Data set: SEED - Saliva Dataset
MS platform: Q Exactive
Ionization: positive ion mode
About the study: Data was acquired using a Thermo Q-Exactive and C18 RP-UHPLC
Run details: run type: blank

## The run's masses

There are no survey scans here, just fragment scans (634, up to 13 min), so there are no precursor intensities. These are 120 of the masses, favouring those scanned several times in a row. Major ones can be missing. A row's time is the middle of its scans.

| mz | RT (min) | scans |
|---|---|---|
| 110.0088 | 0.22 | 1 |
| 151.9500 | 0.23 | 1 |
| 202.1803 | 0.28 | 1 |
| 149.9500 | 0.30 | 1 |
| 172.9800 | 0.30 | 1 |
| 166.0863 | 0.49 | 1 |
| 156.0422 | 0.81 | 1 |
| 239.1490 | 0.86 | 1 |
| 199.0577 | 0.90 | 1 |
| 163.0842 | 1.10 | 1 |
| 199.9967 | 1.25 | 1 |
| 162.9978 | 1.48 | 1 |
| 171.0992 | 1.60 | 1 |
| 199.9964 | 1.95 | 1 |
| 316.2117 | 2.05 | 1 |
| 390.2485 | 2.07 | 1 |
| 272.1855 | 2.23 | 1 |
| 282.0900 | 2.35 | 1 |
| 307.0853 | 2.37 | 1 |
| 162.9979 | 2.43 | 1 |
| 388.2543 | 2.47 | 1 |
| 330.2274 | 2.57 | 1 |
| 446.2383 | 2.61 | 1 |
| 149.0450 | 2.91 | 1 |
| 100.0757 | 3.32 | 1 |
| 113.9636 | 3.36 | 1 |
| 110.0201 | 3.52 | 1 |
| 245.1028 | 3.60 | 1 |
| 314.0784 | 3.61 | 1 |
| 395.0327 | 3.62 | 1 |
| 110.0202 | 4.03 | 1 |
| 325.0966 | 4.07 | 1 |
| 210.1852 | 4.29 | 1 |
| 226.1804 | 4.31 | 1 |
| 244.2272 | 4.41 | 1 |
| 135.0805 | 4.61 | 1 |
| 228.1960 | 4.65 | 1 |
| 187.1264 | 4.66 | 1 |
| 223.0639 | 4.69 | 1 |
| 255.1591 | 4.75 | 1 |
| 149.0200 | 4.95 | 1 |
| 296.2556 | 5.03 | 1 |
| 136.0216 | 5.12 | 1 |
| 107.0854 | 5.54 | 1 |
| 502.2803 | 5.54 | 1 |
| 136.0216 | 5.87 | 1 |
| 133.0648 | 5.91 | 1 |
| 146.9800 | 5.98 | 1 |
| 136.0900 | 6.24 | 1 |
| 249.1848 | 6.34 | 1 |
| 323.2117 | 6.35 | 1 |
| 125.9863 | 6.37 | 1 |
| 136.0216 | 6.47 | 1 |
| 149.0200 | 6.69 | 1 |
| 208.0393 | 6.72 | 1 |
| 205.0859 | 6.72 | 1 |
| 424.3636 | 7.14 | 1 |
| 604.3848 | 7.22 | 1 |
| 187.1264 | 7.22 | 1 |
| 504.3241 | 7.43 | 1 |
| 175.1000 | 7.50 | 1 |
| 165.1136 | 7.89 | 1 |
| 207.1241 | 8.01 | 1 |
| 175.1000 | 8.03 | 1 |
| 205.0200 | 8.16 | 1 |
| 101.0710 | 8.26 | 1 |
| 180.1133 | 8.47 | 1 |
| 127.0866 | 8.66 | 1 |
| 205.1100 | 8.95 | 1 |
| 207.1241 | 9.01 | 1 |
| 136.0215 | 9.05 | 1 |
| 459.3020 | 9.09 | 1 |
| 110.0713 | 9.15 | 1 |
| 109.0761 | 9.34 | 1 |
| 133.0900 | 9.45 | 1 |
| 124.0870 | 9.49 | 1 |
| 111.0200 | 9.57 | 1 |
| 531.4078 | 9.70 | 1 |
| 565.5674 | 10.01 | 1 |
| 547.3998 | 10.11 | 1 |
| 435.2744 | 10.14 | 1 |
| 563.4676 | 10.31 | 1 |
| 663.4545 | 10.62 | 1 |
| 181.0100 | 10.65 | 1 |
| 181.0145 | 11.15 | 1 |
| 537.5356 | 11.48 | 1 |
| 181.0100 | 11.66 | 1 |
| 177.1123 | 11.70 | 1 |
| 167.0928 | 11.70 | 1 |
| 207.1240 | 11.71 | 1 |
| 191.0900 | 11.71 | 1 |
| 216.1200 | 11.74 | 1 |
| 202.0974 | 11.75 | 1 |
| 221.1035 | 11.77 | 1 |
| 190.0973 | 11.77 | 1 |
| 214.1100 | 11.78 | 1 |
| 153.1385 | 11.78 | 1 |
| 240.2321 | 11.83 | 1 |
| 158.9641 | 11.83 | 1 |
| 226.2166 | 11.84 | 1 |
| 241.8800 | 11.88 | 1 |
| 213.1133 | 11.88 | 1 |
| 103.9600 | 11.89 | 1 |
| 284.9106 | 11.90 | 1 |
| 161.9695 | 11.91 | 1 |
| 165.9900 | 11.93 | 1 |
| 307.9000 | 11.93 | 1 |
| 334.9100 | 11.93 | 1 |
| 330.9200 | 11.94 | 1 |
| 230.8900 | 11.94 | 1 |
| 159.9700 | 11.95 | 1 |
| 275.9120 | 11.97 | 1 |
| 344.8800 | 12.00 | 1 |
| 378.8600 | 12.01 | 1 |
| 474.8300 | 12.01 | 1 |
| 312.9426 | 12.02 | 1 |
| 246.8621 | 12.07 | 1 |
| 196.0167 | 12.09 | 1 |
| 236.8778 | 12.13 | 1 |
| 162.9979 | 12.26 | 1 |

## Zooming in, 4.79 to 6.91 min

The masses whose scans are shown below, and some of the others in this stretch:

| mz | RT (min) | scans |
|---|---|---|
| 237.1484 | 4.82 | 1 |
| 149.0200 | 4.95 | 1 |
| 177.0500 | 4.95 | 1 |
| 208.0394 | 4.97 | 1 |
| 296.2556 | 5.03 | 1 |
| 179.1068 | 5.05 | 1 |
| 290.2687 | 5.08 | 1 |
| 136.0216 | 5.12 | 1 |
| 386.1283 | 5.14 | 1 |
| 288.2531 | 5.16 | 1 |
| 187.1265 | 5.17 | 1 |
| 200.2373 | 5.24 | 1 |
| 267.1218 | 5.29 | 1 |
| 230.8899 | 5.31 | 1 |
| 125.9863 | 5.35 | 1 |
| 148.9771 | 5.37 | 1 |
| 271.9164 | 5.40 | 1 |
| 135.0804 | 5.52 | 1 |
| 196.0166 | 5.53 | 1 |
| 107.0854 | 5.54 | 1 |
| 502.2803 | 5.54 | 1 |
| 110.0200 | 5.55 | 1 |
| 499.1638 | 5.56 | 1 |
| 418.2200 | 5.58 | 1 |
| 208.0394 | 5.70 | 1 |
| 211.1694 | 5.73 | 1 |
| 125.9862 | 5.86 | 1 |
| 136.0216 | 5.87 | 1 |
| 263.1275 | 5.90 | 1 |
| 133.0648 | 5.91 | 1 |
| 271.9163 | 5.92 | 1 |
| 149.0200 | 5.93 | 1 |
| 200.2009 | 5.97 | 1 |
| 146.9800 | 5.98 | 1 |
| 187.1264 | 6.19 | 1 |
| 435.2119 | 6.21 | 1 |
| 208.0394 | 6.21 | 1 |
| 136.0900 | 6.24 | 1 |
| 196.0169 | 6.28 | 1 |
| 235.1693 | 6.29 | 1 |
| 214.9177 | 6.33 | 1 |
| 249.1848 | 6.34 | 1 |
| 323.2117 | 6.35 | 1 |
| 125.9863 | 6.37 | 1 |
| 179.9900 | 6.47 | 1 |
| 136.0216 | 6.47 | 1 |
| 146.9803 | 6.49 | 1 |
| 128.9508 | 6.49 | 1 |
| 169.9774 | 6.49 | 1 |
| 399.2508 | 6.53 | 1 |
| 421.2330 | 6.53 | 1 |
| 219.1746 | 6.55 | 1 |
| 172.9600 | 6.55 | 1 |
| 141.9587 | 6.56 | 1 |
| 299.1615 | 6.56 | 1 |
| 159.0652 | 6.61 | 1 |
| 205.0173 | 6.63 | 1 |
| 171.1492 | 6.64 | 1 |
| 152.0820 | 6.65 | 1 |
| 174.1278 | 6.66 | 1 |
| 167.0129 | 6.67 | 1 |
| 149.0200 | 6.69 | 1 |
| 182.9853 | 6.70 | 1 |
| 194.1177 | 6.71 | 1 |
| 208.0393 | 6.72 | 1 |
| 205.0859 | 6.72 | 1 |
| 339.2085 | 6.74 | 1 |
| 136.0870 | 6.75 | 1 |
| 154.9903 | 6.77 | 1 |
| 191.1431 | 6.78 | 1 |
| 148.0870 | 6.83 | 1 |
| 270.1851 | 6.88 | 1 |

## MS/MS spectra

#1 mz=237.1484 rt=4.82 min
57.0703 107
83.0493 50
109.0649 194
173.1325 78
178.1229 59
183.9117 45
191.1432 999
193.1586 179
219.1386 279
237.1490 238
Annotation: C14H21O3+; most likely C14H20O3 as [M+H]+. No structure assigned. Confidence 0.93.
Peak formulas, by exact mass: m/z 57.0703 C4H9+ loss of C10H12O3; m/z 83.0493 C5H7O+ loss of C9H14O2; m/z 109.0649 C7H9O+ loss of C7H12O2; m/z 173.1325 C13H17+ loss of CH2O2 + H2O; m/z 191.1432 C13H19O+ loss of CH2O2; m/z 193.1586 C13H21O+ loss of CO2; m/z 219.1386 C14H19O2+ loss of H2O; m/z 237.1490 C14H21O3+ precursor

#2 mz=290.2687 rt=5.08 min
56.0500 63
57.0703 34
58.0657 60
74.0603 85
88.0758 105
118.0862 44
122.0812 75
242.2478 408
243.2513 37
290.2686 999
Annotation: The ion is C16H36NO3+. Confidence 0.99. Class: Organonitrogen compounds.
Peak formulas, by exact mass: m/z 56.0500 C3H6N+; m/z 57.0703 C4H9+; m/z 58.0657 C3H8N+; m/z 74.0603 C3H8NO+; m/z 88.0758 C4H10NO+; m/z 118.0862 C5H12NO2+ loss of C11H24O; m/z 122.0812 C4H12NO3+ loss of C12H24; m/z 242.2478 C15H32NO+ loss of CH4O2; m/z 290.2686 C16H36NO3+ precursor

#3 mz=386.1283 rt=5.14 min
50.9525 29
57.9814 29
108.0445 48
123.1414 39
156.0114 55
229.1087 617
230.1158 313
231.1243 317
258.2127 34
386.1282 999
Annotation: C18H20N5O3S+; most likely C18H19N5O3S as [M+H]+. No structure assigned. Confidence 0.98.
Peak formulas, by exact mass: m/z 108.0445 C6H6NO+; m/z 156.0114 C6H6NO2S+; m/z 229.1087 C12H13N4O+ loss of C6H7NO2S; m/z 230.1158 C12H14N4O+•; m/z 231.1243 C12H15N4O+ loss of C6H5NO2S; m/z 386.1282 C18H20N5O3S+ precursor
Candidates for C18H19N5O3S [M+H]+, with the chance of each: Nc1ccc(S(=O)(=O)Nc2nc3ccccc3nc2N2CCOCC2)cc1: 0.11; not listed: 0.89

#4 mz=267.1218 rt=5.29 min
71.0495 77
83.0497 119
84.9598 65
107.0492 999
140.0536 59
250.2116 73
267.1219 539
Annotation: The ion is C14H19O5+. Confidence 0.99.
Peak formulas, by exact mass: m/z 71.0495 C4H7O+ loss of C10H12O4; m/z 83.0497 C5H7O+ loss of C9H12O4; m/z 107.0492 C7H7O+ loss of C7H12O4; m/z 267.1219 C14H19O5+ precursor

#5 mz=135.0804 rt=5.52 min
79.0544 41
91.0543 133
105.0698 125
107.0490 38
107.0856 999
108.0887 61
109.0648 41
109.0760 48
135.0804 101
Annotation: The ion is C9H11O+. Confidence 1.00.
Peak formulas, by exact mass: m/z 79.0544 C6H7+ loss of C3H4O; m/z 91.0543 C7H7+ loss of C2H4O; m/z 105.0698 C8H9+ loss of CH2O; m/z 107.0856 C8H11+ loss of CO; m/z 109.0648 C7H9O+ loss of C2H2; m/z 135.0804 C9H11O+ precursor

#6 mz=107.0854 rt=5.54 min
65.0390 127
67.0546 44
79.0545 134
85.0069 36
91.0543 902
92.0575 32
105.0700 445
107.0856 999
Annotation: The ion is C8H11+. Confidence 1.00.
Peak formulas, by exact mass: m/z 65.0390 C5H5+ loss of C3H6; m/z 67.0546 C5H7+ loss of C3H4; m/z 79.0545 C6H7+ loss of C2H4; m/z 91.0543 C7H7+ loss of CH4; m/z 107.0856 C8H11+ precursor

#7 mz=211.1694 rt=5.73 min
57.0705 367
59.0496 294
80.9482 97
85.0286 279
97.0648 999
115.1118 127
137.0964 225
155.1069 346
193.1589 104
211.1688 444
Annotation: The ion is C13H23O2+. Confidence 0.99.
Peak formulas, by exact mass: m/z 57.0705 C4H9+ loss of C9H14O2; m/z 59.0496 C3H7O+ loss of C10H16O; m/z 85.0286 C4H5O2+ loss of C9H18; m/z 97.0648 C6H9O+ loss of C7H14O; m/z 115.1118 C7H15O+ loss of C6H8O; m/z 137.0964 C9H13O+ loss of C4H10O; m/z 155.1069 C9H15O2+ loss of C4H8; m/z 193.1589 C13H21O+ loss of H2O; m/z 211.1688 C13H23O2+ precursor

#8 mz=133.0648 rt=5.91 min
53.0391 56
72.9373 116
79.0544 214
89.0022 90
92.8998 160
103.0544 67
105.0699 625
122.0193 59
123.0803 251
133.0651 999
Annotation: The ion is C9H9O+. Confidence 1.00. Class: Benzene and substituted derivatives.
Peak formulas, by exact mass: m/z 53.0391 C4H5+ loss of C5H4O; m/z 79.0544 C6H7+ loss of C3H2O; m/z 103.0544 C8H7+ loss of CH2O; m/z 105.0699 C8H9+ loss of CO; m/z 133.0651 C9H9O+ precursor

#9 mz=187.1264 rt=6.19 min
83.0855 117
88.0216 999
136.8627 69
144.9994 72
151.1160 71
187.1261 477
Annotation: C9H19N2S+; most likely C9H18N2S as [M+H]+. No structure assigned. Confidence 0.92.
Peak formulas, by exact mass: m/z 83.0855 C6H11+ loss of C3H8N2S; m/z 88.0216 C3H6NS+ loss of C6H13N; m/z 187.1261 C9H19N2S+ precursor
Candidates for C9H18N2S [M+H]+, with the chance of each: 3-butyl-2,3,6,7-tetrahydro-1,4-thiazepin-5-amine, CCCCC1CSCCC(N)=N1: 0.04; N,4-diethyl-4-methyl-1,3-thiazinan-2-imine, CCN=C1NC(C)(CC)CCS1: 0.04; CSCC(N)=NC1CCCCC1 (in silico): 0.04; not listed: 0.88

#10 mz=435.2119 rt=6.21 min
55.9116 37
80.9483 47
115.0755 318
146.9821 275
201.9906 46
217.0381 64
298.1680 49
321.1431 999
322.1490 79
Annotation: C18H37NaO8P+; most likely C18H37O8P as [M+Na]+. No structure assigned. Confidence 0.95.
Peak formulas, by exact mass: m/z 115.0755 C6H11O2+; m/z 146.9821 C2H5NaO4P+; m/z 321.1431 C12H27NaO6P+ loss of C6H10O2
Candidates for C18H37O8P [M+Na]+, with the chance of each: bis(2-butoxyethyl) 2-(4-oxobutoxy)ethyl phosphate, CCCCOCCOP(=O)(OCCOCCCC)OCCOCCCC=O: 0.11; CCCCOCCOP(=O)(OCCOCCCC)OCCOC(=O)CCC (in silico): 0.08; CCCCOCCOP(=O)(OCCOCCCC)OCCOC(=O)C(C)C (in silico): 0.03; not listed: 0.78

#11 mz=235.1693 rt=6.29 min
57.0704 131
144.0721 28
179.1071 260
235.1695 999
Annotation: [M+H]+ of C15H22O2; a weak lead is 3,5-Ditert-butyl-4-hydroxybenzaldehyde, CC(C)(C)c1cc(C=O)cc(C(C)(C)C)c1O or something close to it. Confidence 0.53.
Peak formulas, by exact mass: m/z 57.0704 C4H9+ loss of C11H14O2; m/z 179.1071 C11H15O2+ loss of C4H8; m/z 235.1695 C15H23O2+ precursor
Candidates for C15H22O2 [M+H]+, with the chance of each: 3,5-Ditert-butyl-4-hydroxybenzaldehyde, CC(C)(C)c1cc(C=O)cc(C(C)(C)C)c1O: 0.49; 3,5-Di-tert-butylsalicylaldehyde, CC(C)(C)c1cc(C=O)c(O)c(C(C)(C)C)c1: 0.14; 6-tert-butyl-2,2,4-trimethyl-3H-1-benzofuran-5-ol, Cc1c(O)c(C(C)(C)C)cc2c1CC(C)(C)O2: 0.04; not listed: 0.33

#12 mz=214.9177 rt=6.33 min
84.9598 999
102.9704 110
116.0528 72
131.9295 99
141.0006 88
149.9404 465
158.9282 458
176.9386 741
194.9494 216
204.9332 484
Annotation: Likely inorganic or metal-containing ion. Confidence 0.80.

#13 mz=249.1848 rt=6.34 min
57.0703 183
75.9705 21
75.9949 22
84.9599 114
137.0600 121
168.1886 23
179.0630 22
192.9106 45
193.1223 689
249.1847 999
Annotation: Likely 3',5'-Bis(tert-butyl)-4'-hydroxyacetophenone, CC(=O)c1cc(C(C)(C)C)c(O)c(C(C)(C)C)c1 (C16H24O2, [M+H]+). Confidence 0.75.
Peak formulas, by exact mass: m/z 57.0703 C4H9+ loss of C12H16O2; m/z 137.0600 C8H9O2+ loss of C8H16; m/z 193.1223 C12H17O2+ loss of C4H8; m/z 249.1847 C16H25O2+ precursor
Candidates for C16H24O2 [M+H]+, with the chance of each: 3',5'-Bis(tert-butyl)-4'-hydroxyacetophenone, CC(=O)c1cc(C(C)(C)C)c(O)c(C(C)(C)C)c1: 0.75; 1-(3,5-ditert-butyl-2-hydroxyphenyl)ethanone, CC(=O)c1cc(C(C)(C)C)cc(C(C)(C)C)c1O: 0.03; 7-tert-butyl-2,2,8-trimethyl-3,4-dihydrochromen-6-ol, Cc1c2c(cc(O)c1C(C)(C)C)CCC(C)(C)O2: 0.03; not listed: 0.19

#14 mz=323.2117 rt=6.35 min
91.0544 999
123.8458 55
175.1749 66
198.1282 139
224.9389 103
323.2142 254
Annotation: C21H27N2O+; most likely C21H26N2O as [M+H]+. No structure assigned. Confidence 0.86.
Peak formulas, by exact mass: m/z 91.0544 C7H7+; m/z 198.1282 C14H16N+ loss of C7H11NO; m/z 323.2142 C21H27N2O+ precursor
Candidates for C21H26N2O [M+H]+, with the chance of each: CCC(=O)N(c1ccccc1)C1CCN(Cc2ccccc2)CC1: 0.35; not listed: 0.65

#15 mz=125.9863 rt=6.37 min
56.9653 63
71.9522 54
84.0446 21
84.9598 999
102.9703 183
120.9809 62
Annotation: Probably not a sample metabolite as such: calcium adduct ion, CaC3H4NO2+. Confidence 0.65.

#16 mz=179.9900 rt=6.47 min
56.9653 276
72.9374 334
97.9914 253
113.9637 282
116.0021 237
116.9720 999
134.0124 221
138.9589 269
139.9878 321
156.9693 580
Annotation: Likely inorganic or metal-containing ion. Confidence 0.80.

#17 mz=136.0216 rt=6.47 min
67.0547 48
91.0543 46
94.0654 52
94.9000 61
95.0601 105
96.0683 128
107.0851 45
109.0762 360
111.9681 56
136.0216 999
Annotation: Formula: undetermined. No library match.

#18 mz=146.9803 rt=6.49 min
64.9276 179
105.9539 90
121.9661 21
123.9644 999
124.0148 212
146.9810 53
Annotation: Likely inorganic or metal-containing ion. This scan alone may not settle the call. Confidence 0.78.

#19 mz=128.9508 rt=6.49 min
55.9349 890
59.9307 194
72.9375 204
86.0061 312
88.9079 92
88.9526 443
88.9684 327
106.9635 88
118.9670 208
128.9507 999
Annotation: Likely inorganic or metal-containing ion. Confidence 0.80.

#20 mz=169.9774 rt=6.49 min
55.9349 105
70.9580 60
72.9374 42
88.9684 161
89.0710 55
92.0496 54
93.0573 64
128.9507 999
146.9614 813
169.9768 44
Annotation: Likely inorganic or metal-containing ion. Confidence 0.80.

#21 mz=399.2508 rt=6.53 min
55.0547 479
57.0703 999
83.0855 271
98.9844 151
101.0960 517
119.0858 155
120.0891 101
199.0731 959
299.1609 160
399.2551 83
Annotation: The ion is C18H40O7P+. Confidence 1.00.
Peak formulas, by exact mass: m/z 55.0547 C4H7+; m/z 57.0703 C4H9+; m/z 83.0855 C6H11+; m/z 98.9844 H4O4P+; m/z 101.0960 C6H13O+; m/z 119.0858 C9H11+; m/z 199.0731 C6H16O5P+; m/z 299.1609 C12H28O6P+ loss of C6H12O; m/z 399.2551 C18H40O7P+ precursor

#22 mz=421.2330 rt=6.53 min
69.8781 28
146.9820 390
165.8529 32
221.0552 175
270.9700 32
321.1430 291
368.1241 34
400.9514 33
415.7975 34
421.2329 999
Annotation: C18H39NaO7P+; most likely C18H39O7P as [M+Na]+. No structure assigned. Confidence 0.97.
Peak formulas, by exact mass: m/z 146.9820 C2H5NaO4P+; m/z 221.0552 C6H15NaO5P+; m/z 321.1430 C12H27NaO6P+ loss of C6H12O; m/z 421.2329 C18H39NaO7P+ precursor
Candidates for C18H39O7P [M+Na]+, with the chance of each: Tri(butoxyethyl)phosphate, CCCCOCCOP(=O)(OCCOCCCC)OCCOCCCC: 0.17; not listed: 0.83

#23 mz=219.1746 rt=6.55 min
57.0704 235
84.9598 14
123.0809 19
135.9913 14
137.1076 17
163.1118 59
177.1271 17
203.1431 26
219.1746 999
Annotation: The ion is C15H23O+. Confidence 1.00.
Peak formulas, by exact mass: m/z 57.0704 C4H9+ loss of C11H14O; m/z 123.0809 C8H11O+ loss of C7H12; m/z 163.1118 C11H15O+ loss of C4H8; m/z 177.1271 C12H17O+ loss of C3H6; m/z 203.1431 C14H19O+ loss of CH4; m/z 219.1746 C15H23O+ precursor

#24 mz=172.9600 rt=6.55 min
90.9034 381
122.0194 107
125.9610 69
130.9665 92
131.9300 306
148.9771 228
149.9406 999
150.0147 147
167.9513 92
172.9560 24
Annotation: Likely inorganic or metal-containing ion. Confidence 0.80.

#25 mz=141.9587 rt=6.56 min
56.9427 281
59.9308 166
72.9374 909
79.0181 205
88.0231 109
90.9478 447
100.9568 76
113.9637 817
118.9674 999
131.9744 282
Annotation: Likely inorganic or metal-containing ion. Confidence 0.80.

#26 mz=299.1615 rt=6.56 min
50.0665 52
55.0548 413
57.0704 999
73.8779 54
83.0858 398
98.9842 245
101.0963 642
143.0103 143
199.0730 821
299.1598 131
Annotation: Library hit: Bis(2-butoxyethyl) hydrogen phosphate; C12H27O6P; [M+H]+; CCCCOCCOP(=O)(O)OCCOCCCC.
Peak formulas, by exact mass: m/z 55.0548 C4H7+; m/z 57.0704 C4H9+; m/z 83.0858 C6H11+; m/z 98.9842 H4O4P+; m/z 101.0963 C6H13O+ loss of C6H15O5P; m/z 143.0103 C2H8O5P+ loss of C10H20O; m/z 199.0730 C6H16O5P+ loss of C6H12O; m/z 299.1598 C12H28O6P+ precursor

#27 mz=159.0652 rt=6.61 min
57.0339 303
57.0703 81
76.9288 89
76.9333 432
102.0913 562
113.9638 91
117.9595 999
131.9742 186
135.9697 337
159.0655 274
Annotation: Best ion formula, uncertain: C7H11O4+. This scan alone may not settle the call.

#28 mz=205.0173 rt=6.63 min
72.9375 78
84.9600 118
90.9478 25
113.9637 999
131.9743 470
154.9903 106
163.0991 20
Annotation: Likely inorganic or metal-containing ion. Confidence 0.80.

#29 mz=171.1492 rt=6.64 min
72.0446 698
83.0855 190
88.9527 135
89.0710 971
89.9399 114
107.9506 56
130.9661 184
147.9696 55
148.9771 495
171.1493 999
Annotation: C9H19N2O+; most likely C9H18N2O as [M+H]+. No structure assigned. Confidence 0.96.
Peak formulas, by exact mass: m/z 72.0446 C3H6NO+ loss of C6H13N; m/z 83.0855 C6H11+ loss of C3H8N2O; m/z 89.0710 C3H9N2O+ loss of C6H10; m/z 171.1493 C9H19N2O+ precursor
Candidates for C9H18N2O [M+H]+, with the chance of each: 3-Cyclohexyl-1,1-dimethylurea, CN(C)C(=O)NC1CCCCC1: 0.46; not listed: 0.54

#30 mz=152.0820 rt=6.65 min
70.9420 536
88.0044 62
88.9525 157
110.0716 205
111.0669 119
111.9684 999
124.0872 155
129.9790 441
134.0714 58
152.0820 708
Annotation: Best ion formula, uncertain: C7H10N3O+. This spectrum alone may not be enough to confirm it. Much of the strong signal is not assigned to this ion.

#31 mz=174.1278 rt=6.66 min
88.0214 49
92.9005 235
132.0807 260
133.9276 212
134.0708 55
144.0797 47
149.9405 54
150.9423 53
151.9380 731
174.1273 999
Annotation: Best ion formula, uncertain: C12H16N+.

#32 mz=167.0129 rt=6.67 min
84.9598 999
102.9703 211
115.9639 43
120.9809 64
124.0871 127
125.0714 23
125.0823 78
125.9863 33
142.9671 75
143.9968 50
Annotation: Probably not a sample metabolite as such: calcium adduct ion, CaC5H7N2O2+. Confidence 0.86.

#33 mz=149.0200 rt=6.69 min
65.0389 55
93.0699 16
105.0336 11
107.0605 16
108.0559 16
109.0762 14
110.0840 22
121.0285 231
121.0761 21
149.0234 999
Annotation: By mass alone: 65.0389 C5H5+. Formula: undetermined. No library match.

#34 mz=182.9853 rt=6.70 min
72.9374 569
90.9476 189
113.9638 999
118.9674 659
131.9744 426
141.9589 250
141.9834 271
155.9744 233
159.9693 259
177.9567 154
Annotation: Likely inorganic or metal-containing ion. Confidence 0.80.

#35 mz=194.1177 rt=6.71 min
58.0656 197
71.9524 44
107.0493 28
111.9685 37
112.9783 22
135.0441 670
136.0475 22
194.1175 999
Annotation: [M]+ of C11H16NO2; best candidate, uncertain: (4-carboxyphenyl)methyl-trimethylazanium, C[N+](C)(C)Cc1ccc(C(=O)O)cc1. Confidence 0.57.
Peak formulas, by exact mass: m/z 58.0656 C3H8N+ loss of C8H8O2; m/z 107.0493 C7H7O+ loss of C4H9NO; m/z 135.0441 C8H7O2+ loss of C3H9N; m/z 194.1175 C11H16NO2+ precursor
Candidates for C11H16NO2 [M]+, with the chance of each: (4-carboxyphenyl)methyl-trimethylazanium, C[N+](C)(C)Cc1ccc(C(=O)O)cc1: 0.57; (3-carboxyphenyl)methyl-trimethylazanium, C[N+](C)(C)Cc1cccc(C(=O)O)c1: 0.06; not listed: 0.37

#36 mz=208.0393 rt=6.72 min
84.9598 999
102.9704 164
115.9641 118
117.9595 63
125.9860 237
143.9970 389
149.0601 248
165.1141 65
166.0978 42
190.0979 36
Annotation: Likely inorganic or metal-containing ion. Confidence 0.80.

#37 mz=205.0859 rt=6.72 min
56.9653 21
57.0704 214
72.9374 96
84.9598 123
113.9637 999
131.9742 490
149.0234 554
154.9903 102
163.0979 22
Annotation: The ion is C12H13O3+. Much of the strong signal is not assigned to this ion.

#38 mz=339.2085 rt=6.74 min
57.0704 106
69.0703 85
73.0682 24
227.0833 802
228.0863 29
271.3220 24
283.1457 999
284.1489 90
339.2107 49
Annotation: Losses from the precursor: C4H8 to 283.1457. By mass alone: 69.0703 C5H9+, 57.0704 C4H9+. Candidate ion formulas, none certain: C19H32O3P+, score 0.19; C20H32ClO2+, score 0.09. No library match.

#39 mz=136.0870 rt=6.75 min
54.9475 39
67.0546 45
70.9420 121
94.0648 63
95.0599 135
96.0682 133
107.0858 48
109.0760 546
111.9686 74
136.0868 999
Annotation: The ion is C7H10N3+. Confidence 1.00.
Peak formulas, by exact mass: m/z 67.0546 C5H7+ loss of C2H3N3; m/z 94.0648 C6H8N+ loss of CH2N2; m/z 95.0599 C5H7N2+ loss of C2H3N; m/z 109.0760 C6H9N2+ loss of HCN; m/z 136.0868 C7H10N3+ precursor

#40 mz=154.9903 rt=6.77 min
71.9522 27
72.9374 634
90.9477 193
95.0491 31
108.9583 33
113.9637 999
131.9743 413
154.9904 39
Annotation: Likely inorganic or metal-containing ion. Confidence 0.80.

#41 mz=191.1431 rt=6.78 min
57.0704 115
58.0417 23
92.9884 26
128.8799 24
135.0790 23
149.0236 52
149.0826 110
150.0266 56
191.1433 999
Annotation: Best ion formula, uncertain: C13H19O+.

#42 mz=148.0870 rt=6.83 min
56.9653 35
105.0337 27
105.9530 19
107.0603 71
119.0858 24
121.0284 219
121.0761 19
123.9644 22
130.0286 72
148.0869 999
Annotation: The ion is C8H10N3+. This scan alone may not settle the call.

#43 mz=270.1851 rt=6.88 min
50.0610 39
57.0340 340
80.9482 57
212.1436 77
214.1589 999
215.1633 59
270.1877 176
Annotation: C18H24NO+; most likely C18H23NO as [M+H]+. No structure assigned. Confidence 0.96.
Peak formulas, by exact mass: m/z 57.0340 C3H5O+; m/z 212.1436 C15H18N+ loss of C3H6O; m/z 214.1589 C15H20N+ loss of C3H4O; m/z 270.1877 C18H24NO+ precursor

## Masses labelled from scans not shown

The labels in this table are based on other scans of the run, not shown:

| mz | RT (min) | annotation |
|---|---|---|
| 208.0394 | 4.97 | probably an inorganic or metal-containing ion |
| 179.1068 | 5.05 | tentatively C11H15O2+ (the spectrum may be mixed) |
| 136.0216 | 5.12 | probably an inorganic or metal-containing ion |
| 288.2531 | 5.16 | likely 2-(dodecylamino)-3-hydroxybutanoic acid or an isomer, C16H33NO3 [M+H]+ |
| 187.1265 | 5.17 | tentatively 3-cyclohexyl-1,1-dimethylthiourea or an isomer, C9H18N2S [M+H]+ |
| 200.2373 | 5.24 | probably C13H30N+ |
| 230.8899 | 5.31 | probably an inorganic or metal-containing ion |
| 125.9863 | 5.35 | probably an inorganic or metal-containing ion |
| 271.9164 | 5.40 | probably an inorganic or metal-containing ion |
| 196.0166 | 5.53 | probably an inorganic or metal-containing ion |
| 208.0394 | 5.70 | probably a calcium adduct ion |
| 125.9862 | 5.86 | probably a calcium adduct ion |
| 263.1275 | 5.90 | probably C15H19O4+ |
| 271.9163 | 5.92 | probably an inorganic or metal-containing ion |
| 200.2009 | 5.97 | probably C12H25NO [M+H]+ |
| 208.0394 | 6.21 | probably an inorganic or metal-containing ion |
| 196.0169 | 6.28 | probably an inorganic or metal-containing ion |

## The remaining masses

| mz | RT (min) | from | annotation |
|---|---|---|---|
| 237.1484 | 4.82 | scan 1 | probably C14H20O3 [M+H]+ |
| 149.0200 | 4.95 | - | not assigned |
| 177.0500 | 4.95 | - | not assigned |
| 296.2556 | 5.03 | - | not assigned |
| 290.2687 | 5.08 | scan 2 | C16H36NO3+ |
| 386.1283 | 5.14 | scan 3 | probably C18H19N5O3S [M+H]+ |
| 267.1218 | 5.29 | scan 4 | C14H19O5+ |
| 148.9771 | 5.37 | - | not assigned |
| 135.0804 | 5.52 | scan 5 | C9H11O+ |
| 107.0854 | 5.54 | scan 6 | C8H11+ |
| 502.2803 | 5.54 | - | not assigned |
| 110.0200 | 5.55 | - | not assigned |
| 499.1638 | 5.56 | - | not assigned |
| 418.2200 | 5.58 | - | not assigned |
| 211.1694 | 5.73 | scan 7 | C13H23O2+ |
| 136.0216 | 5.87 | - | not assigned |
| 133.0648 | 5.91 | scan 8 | C9H9O+ |
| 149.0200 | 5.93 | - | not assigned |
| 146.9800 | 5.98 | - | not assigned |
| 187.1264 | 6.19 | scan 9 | probably C9H18N2S [M+H]+ |
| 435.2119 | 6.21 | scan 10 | probably C18H37O8P [M+Na]+ |
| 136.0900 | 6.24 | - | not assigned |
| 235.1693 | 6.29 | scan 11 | tentatively 3,5-Ditert-butyl-4-hydroxybenzaldehyde or an isomer, C15H22O2 [M+H]+, usually a lab contaminant |
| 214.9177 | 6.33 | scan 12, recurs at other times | probably an inorganic or metal-containing ion (perhaps background, or a peak's tail) |
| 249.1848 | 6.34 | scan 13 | likely 3',5'-Bis(tert-butyl)-4'-hydroxyacetophenone, C16H24O2 [M+H]+, usually a lab contaminant |
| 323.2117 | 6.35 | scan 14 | probably C21H26N2O [M+H]+ |
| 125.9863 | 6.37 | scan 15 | probably a calcium adduct ion |
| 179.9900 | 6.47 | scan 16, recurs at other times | probably an inorganic or metal-containing ion (perhaps background, or a peak's tail) |
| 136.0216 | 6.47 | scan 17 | not assigned |
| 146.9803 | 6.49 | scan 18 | probably an inorganic or metal-containing ion |
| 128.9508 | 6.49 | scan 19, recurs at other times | probably an inorganic or metal-containing ion (perhaps background, or a peak's tail) |
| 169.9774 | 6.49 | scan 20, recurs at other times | probably an inorganic or metal-containing ion (perhaps background, or a peak's tail) |
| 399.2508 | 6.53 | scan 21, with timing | probably [M+H]+ of the molecule that gives 421.2330 (C18H39O7P) |
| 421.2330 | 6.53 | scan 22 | probably C18H39O7P [M+Na]+ |
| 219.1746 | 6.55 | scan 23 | C15H23O+ |
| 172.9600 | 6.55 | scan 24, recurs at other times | probably an inorganic or metal-containing ion (perhaps background, or a peak's tail) |
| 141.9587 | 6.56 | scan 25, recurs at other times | probably an inorganic or metal-containing ion (perhaps background, or a peak's tail) |
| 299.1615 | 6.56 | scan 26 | putatively Bis(2-butoxyethyl) hydrogen phosphate, C12H27O6P [M+H]+, usually a lab contaminant |
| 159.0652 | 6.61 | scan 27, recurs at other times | tentatively C7H11O4+ (perhaps background, or a peak's tail) |
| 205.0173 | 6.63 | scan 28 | probably an inorganic or metal-containing ion |
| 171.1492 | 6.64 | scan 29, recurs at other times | probably C9H18N2O [M+H]+ (perhaps background, or a peak's tail) |
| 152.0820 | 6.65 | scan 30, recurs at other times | tentatively C7H10N3O+ (the spectrum may be mixed) (perhaps background, or a peak's tail) |
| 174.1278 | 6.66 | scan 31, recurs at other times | tentatively C12H16N+ (perhaps background, or a peak's tail) |
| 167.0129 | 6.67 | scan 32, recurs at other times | probably a calcium adduct ion (perhaps background, or a peak's tail) |
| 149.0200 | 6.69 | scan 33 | not assigned |
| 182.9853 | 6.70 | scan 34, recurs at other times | probably an inorganic or metal-containing ion (perhaps background, or a peak's tail) |
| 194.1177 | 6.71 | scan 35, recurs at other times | tentatively (4-carboxyphenyl)methyl-trimethylazanium, C11H16NO2 [M]+, usually a lab contaminant (perhaps background, or a peak's tail) |
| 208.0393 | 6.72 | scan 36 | probably an inorganic or metal-containing ion |
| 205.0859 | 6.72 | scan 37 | probably C12H13O3+ (the spectrum may be mixed) |
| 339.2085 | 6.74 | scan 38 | not assigned |
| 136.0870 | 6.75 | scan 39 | C7H10N3+ |
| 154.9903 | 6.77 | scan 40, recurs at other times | probably an inorganic or metal-containing ion (perhaps background, or a peak's tail) |
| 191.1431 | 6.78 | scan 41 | tentatively C13H19O+ |
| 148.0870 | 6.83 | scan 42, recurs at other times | probably C8H10N3+ (perhaps background, or a peak's tail) |
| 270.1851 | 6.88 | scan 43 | probably C18H23NO [M+H]+ |

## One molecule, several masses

- At 6.53 min, 2 masses probably come from one molecule, C18H39O7P: 421.2330 [M+Na]+ and 399.2508 [M+H]+.